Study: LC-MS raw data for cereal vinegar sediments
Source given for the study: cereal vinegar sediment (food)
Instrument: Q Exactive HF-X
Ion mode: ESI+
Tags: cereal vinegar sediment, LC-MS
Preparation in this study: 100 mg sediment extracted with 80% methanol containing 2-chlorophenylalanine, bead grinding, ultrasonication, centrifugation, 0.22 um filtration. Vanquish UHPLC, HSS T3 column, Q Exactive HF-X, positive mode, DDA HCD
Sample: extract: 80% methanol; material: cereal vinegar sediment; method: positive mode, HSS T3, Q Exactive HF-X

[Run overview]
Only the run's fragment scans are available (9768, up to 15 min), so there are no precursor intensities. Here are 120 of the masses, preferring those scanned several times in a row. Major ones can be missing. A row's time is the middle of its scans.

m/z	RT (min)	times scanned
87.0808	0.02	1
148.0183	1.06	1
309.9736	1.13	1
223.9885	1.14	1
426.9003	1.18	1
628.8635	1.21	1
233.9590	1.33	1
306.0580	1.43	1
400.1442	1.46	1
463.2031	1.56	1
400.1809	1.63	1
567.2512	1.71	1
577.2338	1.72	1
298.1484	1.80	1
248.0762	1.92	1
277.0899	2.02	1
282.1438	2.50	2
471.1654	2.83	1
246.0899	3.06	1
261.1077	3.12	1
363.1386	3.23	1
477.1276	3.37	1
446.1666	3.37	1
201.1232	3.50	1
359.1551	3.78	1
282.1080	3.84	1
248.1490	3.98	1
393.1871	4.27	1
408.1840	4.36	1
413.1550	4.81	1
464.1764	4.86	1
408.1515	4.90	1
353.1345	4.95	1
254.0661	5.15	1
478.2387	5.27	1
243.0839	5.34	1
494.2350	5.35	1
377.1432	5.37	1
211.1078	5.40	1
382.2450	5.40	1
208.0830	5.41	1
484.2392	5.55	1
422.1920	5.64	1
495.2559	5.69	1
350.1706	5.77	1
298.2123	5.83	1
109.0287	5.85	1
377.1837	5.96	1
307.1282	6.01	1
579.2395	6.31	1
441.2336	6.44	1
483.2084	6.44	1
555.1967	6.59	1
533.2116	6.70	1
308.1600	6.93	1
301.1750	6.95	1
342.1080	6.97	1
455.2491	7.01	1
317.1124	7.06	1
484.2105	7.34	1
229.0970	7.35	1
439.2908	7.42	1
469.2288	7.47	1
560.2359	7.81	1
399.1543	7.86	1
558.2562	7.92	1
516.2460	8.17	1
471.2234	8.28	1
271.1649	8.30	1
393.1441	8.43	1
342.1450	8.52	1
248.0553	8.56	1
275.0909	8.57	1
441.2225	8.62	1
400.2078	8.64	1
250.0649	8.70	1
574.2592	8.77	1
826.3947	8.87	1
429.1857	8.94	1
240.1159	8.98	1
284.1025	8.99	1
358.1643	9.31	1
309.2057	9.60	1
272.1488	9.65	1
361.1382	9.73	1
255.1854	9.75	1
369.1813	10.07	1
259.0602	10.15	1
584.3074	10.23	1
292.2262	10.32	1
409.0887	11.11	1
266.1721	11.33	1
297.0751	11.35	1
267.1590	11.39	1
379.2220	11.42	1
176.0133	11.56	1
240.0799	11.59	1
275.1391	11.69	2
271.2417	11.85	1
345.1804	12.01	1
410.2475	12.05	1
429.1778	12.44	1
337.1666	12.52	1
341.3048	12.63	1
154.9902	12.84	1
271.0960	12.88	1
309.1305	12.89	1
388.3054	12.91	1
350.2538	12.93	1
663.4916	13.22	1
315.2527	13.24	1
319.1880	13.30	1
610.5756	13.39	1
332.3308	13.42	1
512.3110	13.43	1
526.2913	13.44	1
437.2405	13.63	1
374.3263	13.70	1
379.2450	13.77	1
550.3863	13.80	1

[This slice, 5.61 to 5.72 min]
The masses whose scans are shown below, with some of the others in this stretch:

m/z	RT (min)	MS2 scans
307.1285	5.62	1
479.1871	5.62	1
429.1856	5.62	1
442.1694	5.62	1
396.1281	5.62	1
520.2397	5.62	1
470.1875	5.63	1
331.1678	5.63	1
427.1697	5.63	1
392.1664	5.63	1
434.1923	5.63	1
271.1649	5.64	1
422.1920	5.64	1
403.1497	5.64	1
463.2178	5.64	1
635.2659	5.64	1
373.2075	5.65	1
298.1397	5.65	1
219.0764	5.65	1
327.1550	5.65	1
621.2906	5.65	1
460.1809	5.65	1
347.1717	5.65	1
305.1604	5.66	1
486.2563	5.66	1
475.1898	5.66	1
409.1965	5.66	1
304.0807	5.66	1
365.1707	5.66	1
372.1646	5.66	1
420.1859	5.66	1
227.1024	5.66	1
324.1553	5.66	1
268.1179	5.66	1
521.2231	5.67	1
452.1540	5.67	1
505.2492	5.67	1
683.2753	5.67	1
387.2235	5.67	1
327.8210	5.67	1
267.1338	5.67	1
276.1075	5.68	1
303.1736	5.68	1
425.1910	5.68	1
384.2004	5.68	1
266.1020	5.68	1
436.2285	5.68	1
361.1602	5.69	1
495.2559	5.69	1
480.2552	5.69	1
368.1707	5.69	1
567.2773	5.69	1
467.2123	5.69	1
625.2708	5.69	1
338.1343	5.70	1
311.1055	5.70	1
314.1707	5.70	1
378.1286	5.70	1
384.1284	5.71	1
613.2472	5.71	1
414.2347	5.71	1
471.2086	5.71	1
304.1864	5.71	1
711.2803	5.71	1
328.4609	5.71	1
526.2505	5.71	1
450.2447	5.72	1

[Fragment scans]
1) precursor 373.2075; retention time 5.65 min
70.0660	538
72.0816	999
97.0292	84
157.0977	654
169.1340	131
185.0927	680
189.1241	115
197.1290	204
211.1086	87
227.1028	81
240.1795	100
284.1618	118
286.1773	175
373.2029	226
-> Ion C16H29N4O6+, likely [M+H]+ of C16H28N4O6; structure open. Class: Polypeptides.
Assigned peaks: m/z 286.1773 C13H24N3O4+ (C3H5NO2 lost); m/z 284.1618 C13H22N3O4+ (C3H7NO2 lost); m/z 227.1028 C10H15N2O4+; m/z 211.1086 C10H15N2O3+; m/z 197.1290 C10H17N2O2+; m/z 189.1241 C8H17N2O3+; m/z 185.0927 C8H13N2O3+; m/z 169.1340 C9H17N2O+; m/z 157.0977 C7H13N2O2+; m/z 97.0292 C5H5O2+; m/z 72.0816 C4H10N+; m/z 70.0660 C4H8N+
Candidates for C16H28N4O6 [M+H]+, with the chance of each: CC(NC(=O)C(NC(=O)C1CCCN1C(=O)C(N)CO)C(C)C)C(=O)O (in silico), p=18%; something else, p=82%

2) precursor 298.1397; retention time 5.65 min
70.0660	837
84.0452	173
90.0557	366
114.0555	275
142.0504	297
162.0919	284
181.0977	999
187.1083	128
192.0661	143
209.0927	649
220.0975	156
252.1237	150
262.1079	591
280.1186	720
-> By mass alone: 142.0504 C6H8NO3+, 114.0555 C5H8NO2+, 90.0557 C3H8NO2+, 84.0452 C4H6NO+, 70.0660 C4H8N+.

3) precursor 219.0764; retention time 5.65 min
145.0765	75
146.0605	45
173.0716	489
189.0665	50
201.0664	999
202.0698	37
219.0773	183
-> Ion C11H11N2O3+, likely [M+H]+ of C11H10N2O3; structure open.
Assigned peaks: m/z 219.0773 C11H11N2O3+ precursor; m/z 201.0664 C11H9N2O2+ (H2O lost); m/z 189.0665 C10H9N2O2+ (CH2O lost); m/z 173.0716 C10H9N2O+ (CH2O2 lost); m/z 146.0605 C9H8NO+ (C2H3NO2 lost); m/z 145.0765 C9H9N2+ (C2H2O3 lost)

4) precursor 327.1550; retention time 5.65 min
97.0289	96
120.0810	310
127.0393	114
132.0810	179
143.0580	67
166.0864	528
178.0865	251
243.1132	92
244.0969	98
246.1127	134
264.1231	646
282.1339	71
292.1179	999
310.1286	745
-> Ion C15H23N2O6+, likely [M+H]+ of C15H22N2O6; structure open.

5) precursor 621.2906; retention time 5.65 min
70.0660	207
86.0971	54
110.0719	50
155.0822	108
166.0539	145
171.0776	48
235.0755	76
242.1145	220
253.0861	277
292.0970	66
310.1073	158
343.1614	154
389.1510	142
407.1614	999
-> By mass alone: 155.0822 C7H11N2O2+, 110.0719 C5H8N3+, 86.0971 C5H12N+.

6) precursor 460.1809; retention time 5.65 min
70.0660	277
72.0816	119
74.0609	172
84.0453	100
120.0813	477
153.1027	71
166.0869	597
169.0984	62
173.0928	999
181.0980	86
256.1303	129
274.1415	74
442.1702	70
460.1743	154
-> Ion formula probably C20H30NO11+.
Assigned peaks: m/z 166.0869 C9H12NO2+; m/z 120.0813 C8H10N+; m/z 84.0453 C4H6NO+; m/z 74.0609 C3H8NO+; m/z 72.0816 C4H10N+; m/z 70.0660 C4H8N+

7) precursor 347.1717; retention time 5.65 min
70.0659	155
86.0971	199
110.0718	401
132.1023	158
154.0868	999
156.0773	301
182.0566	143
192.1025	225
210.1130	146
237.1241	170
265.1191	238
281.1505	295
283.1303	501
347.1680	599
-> By mass alone: 156.0773 C6H10N3O2+, 154.0868 C8H12NO2+, 132.1023 C6H14NO2+, 110.0718 C5H8N3+, 86.0971 C5H12N+, 70.0659 C4H8N+.

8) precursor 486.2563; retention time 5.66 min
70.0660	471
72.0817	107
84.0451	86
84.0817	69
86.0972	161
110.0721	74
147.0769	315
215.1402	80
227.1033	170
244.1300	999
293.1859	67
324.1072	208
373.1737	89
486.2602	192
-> Ion C21H36N5O8+, likely [M+H]+ of C21H35N5O8; structure open.
Assigned peaks: m/z 486.2602 C21H36N5O8+ precursor; m/z 373.1737 C15H25N4O7+; m/z 324.1072 C13H16N4O6+•; m/z 244.1300 C10H18N3O4+; m/z 227.1033 C10H15N2O4+; m/z 215.1402 C10H19N2O3+; m/z 147.0769 C5H11N2O3+; m/z 110.0721 C5H8N3+; m/z 86.0972 C5H12N+; m/z 84.0817 C5H10N+; m/z 84.0451 C4H6NO+; m/z 72.0817 C4H10N+; m/z 70.0660 C4H8N+

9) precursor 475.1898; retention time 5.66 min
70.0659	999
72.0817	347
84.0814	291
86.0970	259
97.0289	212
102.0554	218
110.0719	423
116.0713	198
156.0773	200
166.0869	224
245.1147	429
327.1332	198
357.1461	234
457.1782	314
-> By mass alone: 156.0773 C6H10N3O2+, 116.0713 C5H10NO2+, 110.0719 C5H8N3+, 102.0554 C4H8NO2+, 97.0289 C5H5O2+, 86.0970 C5H12N+, 84.0814 C5H10N+, 70.0659 C4H8N+.

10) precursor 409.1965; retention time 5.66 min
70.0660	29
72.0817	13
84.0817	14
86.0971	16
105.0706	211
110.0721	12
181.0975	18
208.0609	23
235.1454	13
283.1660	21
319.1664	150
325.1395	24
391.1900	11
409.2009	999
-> Ion formula probably C20H29N2O7+.
Assigned peaks: m/z 409.2009 C20H29N2O7+ precursor; m/z 319.1664 C17H23N2O4+ (C3H6O3 lost); m/z 283.1660 C14H23N2O4+; m/z 235.1454 C13H19N2O2+; m/z 208.0609 C10H10NO4+; m/z 181.0975 C9H13N2O2+; m/z 105.0706 C8H9+; m/z 86.0971 C5H12N+; m/z 84.0817 C5H10N+; m/z 72.0817 C4H10N+; m/z 70.0660 C4H8N+

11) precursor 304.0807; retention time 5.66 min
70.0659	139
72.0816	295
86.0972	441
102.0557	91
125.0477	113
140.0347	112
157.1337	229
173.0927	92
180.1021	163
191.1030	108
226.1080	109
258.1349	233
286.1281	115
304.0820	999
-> By mass alone: 173.0927 C7H13N2O3+, 140.0347 C6H6NO3+, 102.0557 C4H8NO2+, 86.0972 C5H12N+, 72.0816 C4H10N+, 70.0659 C4H8N+.

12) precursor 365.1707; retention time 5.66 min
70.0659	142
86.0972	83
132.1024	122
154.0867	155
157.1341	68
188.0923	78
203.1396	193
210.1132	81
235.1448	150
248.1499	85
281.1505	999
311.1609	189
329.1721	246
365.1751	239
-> Candidate ion formulas, none certain: C18H25N2O6+ 0.70. The first would be C18H24N2O6 as [M+H]+. Under C18H25N2O6+: assigned ions: 311.1609 C15H23N2O5+, 281.1505 C14H21N2O4+, 235.1448 C13H19N2O2+, 210.1132 C11H16NO3+, 203.1396 C9H19N2O3+, 188.0923 C8H14NO4+, 157.1341 C8H17N2O+, 154.0867 C8H12NO2+, 132.1024 C6H14NO2+, 86.0972 C5H12N+, 70.0659 C4H8N+.

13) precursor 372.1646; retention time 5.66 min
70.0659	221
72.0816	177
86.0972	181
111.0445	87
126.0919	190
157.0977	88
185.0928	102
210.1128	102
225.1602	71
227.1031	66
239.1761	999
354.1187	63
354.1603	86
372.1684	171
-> Neutral losses: C6H10O5 to 210.1128. By mass alone: 157.0977 C7H13N2O2+, 126.0919 C7H12NO+, 111.0445 C6H7O2+, 86.0972 C5H12N+, 70.0659 C4H8N+.

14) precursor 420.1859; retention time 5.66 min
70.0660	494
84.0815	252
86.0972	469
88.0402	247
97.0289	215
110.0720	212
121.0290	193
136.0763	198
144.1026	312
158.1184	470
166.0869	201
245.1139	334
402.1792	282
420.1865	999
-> By mass alone: 158.1184 C8H16NO2+, 144.1026 C7H14NO2+, 136.0763 C8H10NO+, 110.0720 C5H8N3+, 97.0289 C5H5O2+, 86.0972 C5H12N+, 84.0815 C5H10N+.

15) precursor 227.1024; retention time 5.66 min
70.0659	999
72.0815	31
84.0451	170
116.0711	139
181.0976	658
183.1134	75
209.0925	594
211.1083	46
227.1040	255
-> Composition C10H15N2O4+; not identified further.
Assigned peaks: m/z 227.1040 C10H15N2O4+ precursor; m/z 209.0925 C10H13N2O3+ (H2O lost); m/z 183.1134 C9H15N2O2+ (CO2 lost); m/z 181.0976 C9H13N2O2+ (CH2O2 lost); m/z 116.0711 C5H10NO2+; m/z 84.0451 C4H6NO+; m/z 70.0659 C4H8N+

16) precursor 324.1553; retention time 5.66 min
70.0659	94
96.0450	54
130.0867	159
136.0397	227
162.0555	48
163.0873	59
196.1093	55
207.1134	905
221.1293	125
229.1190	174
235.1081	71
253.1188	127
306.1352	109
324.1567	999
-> Composition C15H22N3O5+; not identified further.
Assigned peaks: m/z 324.1567 C15H22N3O5+ precursor; m/z 253.1188 C12H17N2O4+ (C3H5NO lost); m/z 235.1081 C12H15N2O3+ (C3H7NO2 lost); m/z 229.1190 C10H17N2O4+ (C5H5NO lost); m/z 221.1293 C12H17N2O2+; m/z 207.1134 C11H15N2O2+; m/z 196.1093 C9H14N3O2+; m/z 163.0873 C9H11N2O+; m/z 162.0555 C9H8NO2+; m/z 136.0397 C7H6NO2+; m/z 130.0867 C6H12NO2+; m/z 96.0450 C5H6NO+; m/z 70.0659 C4H8N+

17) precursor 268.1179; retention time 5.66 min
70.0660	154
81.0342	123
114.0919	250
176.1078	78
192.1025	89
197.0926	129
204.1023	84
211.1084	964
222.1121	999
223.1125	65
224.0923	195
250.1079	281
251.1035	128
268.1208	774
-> Neutral losses: H2O to 250.1079. By mass alone: 114.0919 C6H12NO+, 81.0342 C5H5O+, 70.0660 C4H8N+.

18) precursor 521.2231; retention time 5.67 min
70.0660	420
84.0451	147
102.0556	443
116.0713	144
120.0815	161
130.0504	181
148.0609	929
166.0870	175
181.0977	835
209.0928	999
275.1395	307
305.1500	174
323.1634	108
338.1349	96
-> By mass alone: 166.0870 C9H12NO2+, 148.0609 C5H10NO4+, 130.0504 C5H8NO3+, 120.0815 C8H10N+, 116.0713 C5H10NO2+, 102.0556 C4H8NO2+, 84.0451 C4H6NO+.

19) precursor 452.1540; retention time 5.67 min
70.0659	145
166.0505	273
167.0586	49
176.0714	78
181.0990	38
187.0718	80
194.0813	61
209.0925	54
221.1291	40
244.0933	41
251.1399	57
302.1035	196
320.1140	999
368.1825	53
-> Neutral losses: C5H8O4 to 320.1140. By mass alone: 70.0659 C4H8N+.

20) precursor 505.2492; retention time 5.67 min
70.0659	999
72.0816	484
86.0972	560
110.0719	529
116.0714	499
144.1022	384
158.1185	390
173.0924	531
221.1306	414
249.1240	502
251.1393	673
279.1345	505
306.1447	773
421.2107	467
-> By mass alone: 173.0924 C7H13N2O3+, 158.1185 C8H16NO2+, 144.1022 C7H14NO2+, 116.0714 C5H10NO2+, 110.0719 C5H8N3+, 86.0972 C5H12N+, 72.0816 C4H10N+, 70.0659 C4H8N+.

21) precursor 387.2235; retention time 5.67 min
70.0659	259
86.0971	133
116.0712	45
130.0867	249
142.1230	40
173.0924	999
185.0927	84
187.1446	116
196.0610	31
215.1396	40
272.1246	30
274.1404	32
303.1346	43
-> Ion C17H31N4O6+, likely [M+H]+ of C17H30N4O6; structure open.
Assigned peaks: m/z 215.1396 C10H19N2O3+; m/z 187.1446 C9H19N2O2+; m/z 185.0927 C8H13N2O3+; m/z 173.0924 C7H13N2O3+; m/z 142.1230 C8H16NO+; m/z 130.0867 C6H12NO2+; m/z 116.0712 C5H10NO2+; m/z 86.0971 C5H12N+; m/z 70.0659 C4H8N+

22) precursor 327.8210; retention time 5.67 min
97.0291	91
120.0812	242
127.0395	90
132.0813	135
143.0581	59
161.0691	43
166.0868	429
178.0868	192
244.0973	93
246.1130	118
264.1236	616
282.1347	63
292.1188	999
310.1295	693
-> By mass alone: 127.0395 C6H7O3+, 120.0812 C8H10N+, 97.0291 C5H5O2+.

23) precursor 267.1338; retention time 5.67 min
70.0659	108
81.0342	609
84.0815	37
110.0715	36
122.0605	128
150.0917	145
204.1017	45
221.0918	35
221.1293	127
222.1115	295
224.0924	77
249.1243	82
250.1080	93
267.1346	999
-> Ion C13H19N2O4+, likely [M+H]+ of C13H18N2O4; structure open.
Assigned peaks: m/z 267.1346 C13H19N2O4+ precursor; m/z 250.1080 C13H16NO4+ (NH3 lost); m/z 249.1243 C13H17N2O3+ (H2O lost); m/z 224.0924 C11H14NO4+ (C2H5N lost); m/z 221.1293 C12H17N2O2+ (CH2O2 lost); m/z 150.0917 C9H12NO+; m/z 122.0605 C7H8NO+; m/z 84.0815 C5H10N+; m/z 81.0342 C5H5O+; m/z 70.0659 C4H8N+

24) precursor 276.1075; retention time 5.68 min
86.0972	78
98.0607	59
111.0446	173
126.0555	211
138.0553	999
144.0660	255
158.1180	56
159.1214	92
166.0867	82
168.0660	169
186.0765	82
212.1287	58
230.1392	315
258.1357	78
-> Composition C11H18NO7+; not identified further.
Assigned peaks: m/z 186.0765 C8H12NO4+ (C3H6O3 lost); m/z 168.0660 C8H10NO3+; m/z 166.0867 C9H12NO2+; m/z 158.1180 C8H16NO2+; m/z 144.0660 C6H10NO3+; m/z 138.0553 C7H8NO2+; m/z 126.0555 C6H8NO2+; m/z 111.0446 C6H7O2+; m/z 98.0607 C5H8NO+; m/z 86.0972 C5H12N+
Candidates, with the chance of each: CC(O)=NC1C2OCC(O2)C(O)C1OC(C)C(=O)O as [M+H]+, p=18%; N-Acetylmuramic Acid, CC(=O)NC1C(O)OC(CO)C(O)C1OC(C)C(=O)O as [M+H-H2O]+, p=16%; something else, p=66%

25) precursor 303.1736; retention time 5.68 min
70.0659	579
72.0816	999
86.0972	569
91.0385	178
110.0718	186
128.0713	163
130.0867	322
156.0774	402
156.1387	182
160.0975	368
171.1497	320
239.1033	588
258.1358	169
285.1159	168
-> By mass alone: 171.1497 C9H19N2O+, 160.0975 C7H14NO3+, 156.1387 C9H18NO+, 130.0867 C6H12NO2+, 128.0713 C6H10NO2+, 86.0972 C5H12N+, 72.0816 C4H10N+, 70.0659 C4H8N+.

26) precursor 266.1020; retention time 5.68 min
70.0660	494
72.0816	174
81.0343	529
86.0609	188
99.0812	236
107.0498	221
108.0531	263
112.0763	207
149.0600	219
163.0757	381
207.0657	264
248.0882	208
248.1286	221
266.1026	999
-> Composition C13H16NO5+; not identified further.
Assigned peaks: m/z 266.1026 C13H16NO5+ precursor; m/z 207.0657 C11H11O4+ (C2H5NO lost); m/z 163.0757 C10H11O2+; m/z 149.0600 C9H9O2+; m/z 112.0763 C6H10NO+; m/z 107.0498 C7H7O+; m/z 99.0812 C6H11O+; m/z 86.0609 C4H8NO+; m/z 81.0343 C5H5O+; m/z 72.0816 C4H10N+; m/z 70.0660 C4H8N+
Candidates for C13H15NO5 [M+H]+, with the chance of each: CC12C=CC3(O1)C(C(=O)N1CCCOC13)C2C(=O)O, p=12%; 2-(diacetylamino)-3-(4-hydroxyphenyl)propanoic acid, CC(=O)N(C(C)=O)C(Cc1ccc(O)cc1)C(=O)O, p=10%; O=C(O)CCCNC(=O)C(=O)Cc1ccc(O)cc1 (in silico), p=8%; something else, p=70%

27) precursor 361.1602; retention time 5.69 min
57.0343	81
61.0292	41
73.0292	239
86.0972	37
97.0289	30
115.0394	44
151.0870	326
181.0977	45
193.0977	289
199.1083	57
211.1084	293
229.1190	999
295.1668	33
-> Ion formula probably C15H25N2O8+.
Assigned peaks: m/z 229.1190 C10H17N2O4+; m/z 211.1084 C10H15N2O3+; m/z 199.1083 C9H15N2O3+; m/z 193.0977 C10H13N2O2+; m/z 181.0977 C9H13N2O2+; m/z 151.0870 C8H11N2O+; m/z 115.0394 C5H7O3+; m/z 73.0292 C3H5O2+; m/z 61.0292 C2H5O2+; m/z 57.0343 C3H5O+

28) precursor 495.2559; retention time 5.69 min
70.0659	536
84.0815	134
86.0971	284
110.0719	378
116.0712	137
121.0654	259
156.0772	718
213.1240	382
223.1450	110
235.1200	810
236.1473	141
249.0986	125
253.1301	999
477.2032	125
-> Candidate ion formulas, none certain: C22H35N6O7+ 0.15. By mass alone: 156.0772 C6H10N3O2+, 121.0654 C8H9O+, 116.0712 C5H10NO2+, 110.0719 C5H8N3+, 86.0971 C5H12N+, 84.0815 C5H10N+, 70.0659 C4H8N+.

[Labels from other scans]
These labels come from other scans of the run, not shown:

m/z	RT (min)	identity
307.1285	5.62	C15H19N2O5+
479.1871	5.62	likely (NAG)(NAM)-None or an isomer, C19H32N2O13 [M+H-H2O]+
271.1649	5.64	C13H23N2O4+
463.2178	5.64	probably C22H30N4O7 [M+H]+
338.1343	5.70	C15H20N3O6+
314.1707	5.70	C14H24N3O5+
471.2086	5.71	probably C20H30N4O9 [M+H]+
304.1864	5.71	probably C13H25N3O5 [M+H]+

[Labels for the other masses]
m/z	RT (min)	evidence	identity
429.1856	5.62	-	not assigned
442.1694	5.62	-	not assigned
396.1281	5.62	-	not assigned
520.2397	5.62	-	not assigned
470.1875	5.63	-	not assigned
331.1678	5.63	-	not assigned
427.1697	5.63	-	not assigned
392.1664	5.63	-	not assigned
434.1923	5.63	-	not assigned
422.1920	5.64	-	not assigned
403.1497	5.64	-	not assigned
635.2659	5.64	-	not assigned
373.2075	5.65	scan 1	probably C16H28N4O6 [M+H]+
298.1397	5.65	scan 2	not assigned
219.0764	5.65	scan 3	probably C11H10N2O3 [M+H]+
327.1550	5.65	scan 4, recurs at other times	probably C15H22N2O6 [M+H]+ (perhaps background, or a peak's tail)
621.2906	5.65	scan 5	not assigned
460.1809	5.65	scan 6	tentatively C20H30NO11+
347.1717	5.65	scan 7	not assigned
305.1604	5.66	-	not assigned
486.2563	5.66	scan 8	probably C21H35N5O8 [M+H]+
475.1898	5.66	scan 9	not assigned
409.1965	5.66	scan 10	tentatively C20H29N2O7+
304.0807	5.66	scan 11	not assigned
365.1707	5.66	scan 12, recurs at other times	not assigned (perhaps background, or a peak's tail)
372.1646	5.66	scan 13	not assigned
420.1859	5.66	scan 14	not assigned
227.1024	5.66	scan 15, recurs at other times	C10H15N2O4+ (perhaps background, or a peak's tail)
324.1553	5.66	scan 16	C15H22N3O5+
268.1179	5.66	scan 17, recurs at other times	not assigned (perhaps background, or a peak's tail)
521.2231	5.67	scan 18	not assigned
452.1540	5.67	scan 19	not assigned
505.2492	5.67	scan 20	not assigned
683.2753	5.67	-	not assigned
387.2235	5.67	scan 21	probably C17H30N4O6 [M+H]+
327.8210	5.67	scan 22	not assigned
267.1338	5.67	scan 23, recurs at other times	probably C13H18N2O4 [M+H]+ (perhaps background, or a peak's tail)
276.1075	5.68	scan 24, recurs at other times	C11H18NO7+ (perhaps background, or a peak's tail)
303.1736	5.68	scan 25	not assigned
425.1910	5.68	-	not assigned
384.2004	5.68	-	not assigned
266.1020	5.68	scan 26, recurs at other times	C13H16NO5+ (perhaps background, or a peak's tail)
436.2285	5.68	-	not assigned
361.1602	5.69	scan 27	tentatively C15H25N2O8+
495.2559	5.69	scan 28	not assigned
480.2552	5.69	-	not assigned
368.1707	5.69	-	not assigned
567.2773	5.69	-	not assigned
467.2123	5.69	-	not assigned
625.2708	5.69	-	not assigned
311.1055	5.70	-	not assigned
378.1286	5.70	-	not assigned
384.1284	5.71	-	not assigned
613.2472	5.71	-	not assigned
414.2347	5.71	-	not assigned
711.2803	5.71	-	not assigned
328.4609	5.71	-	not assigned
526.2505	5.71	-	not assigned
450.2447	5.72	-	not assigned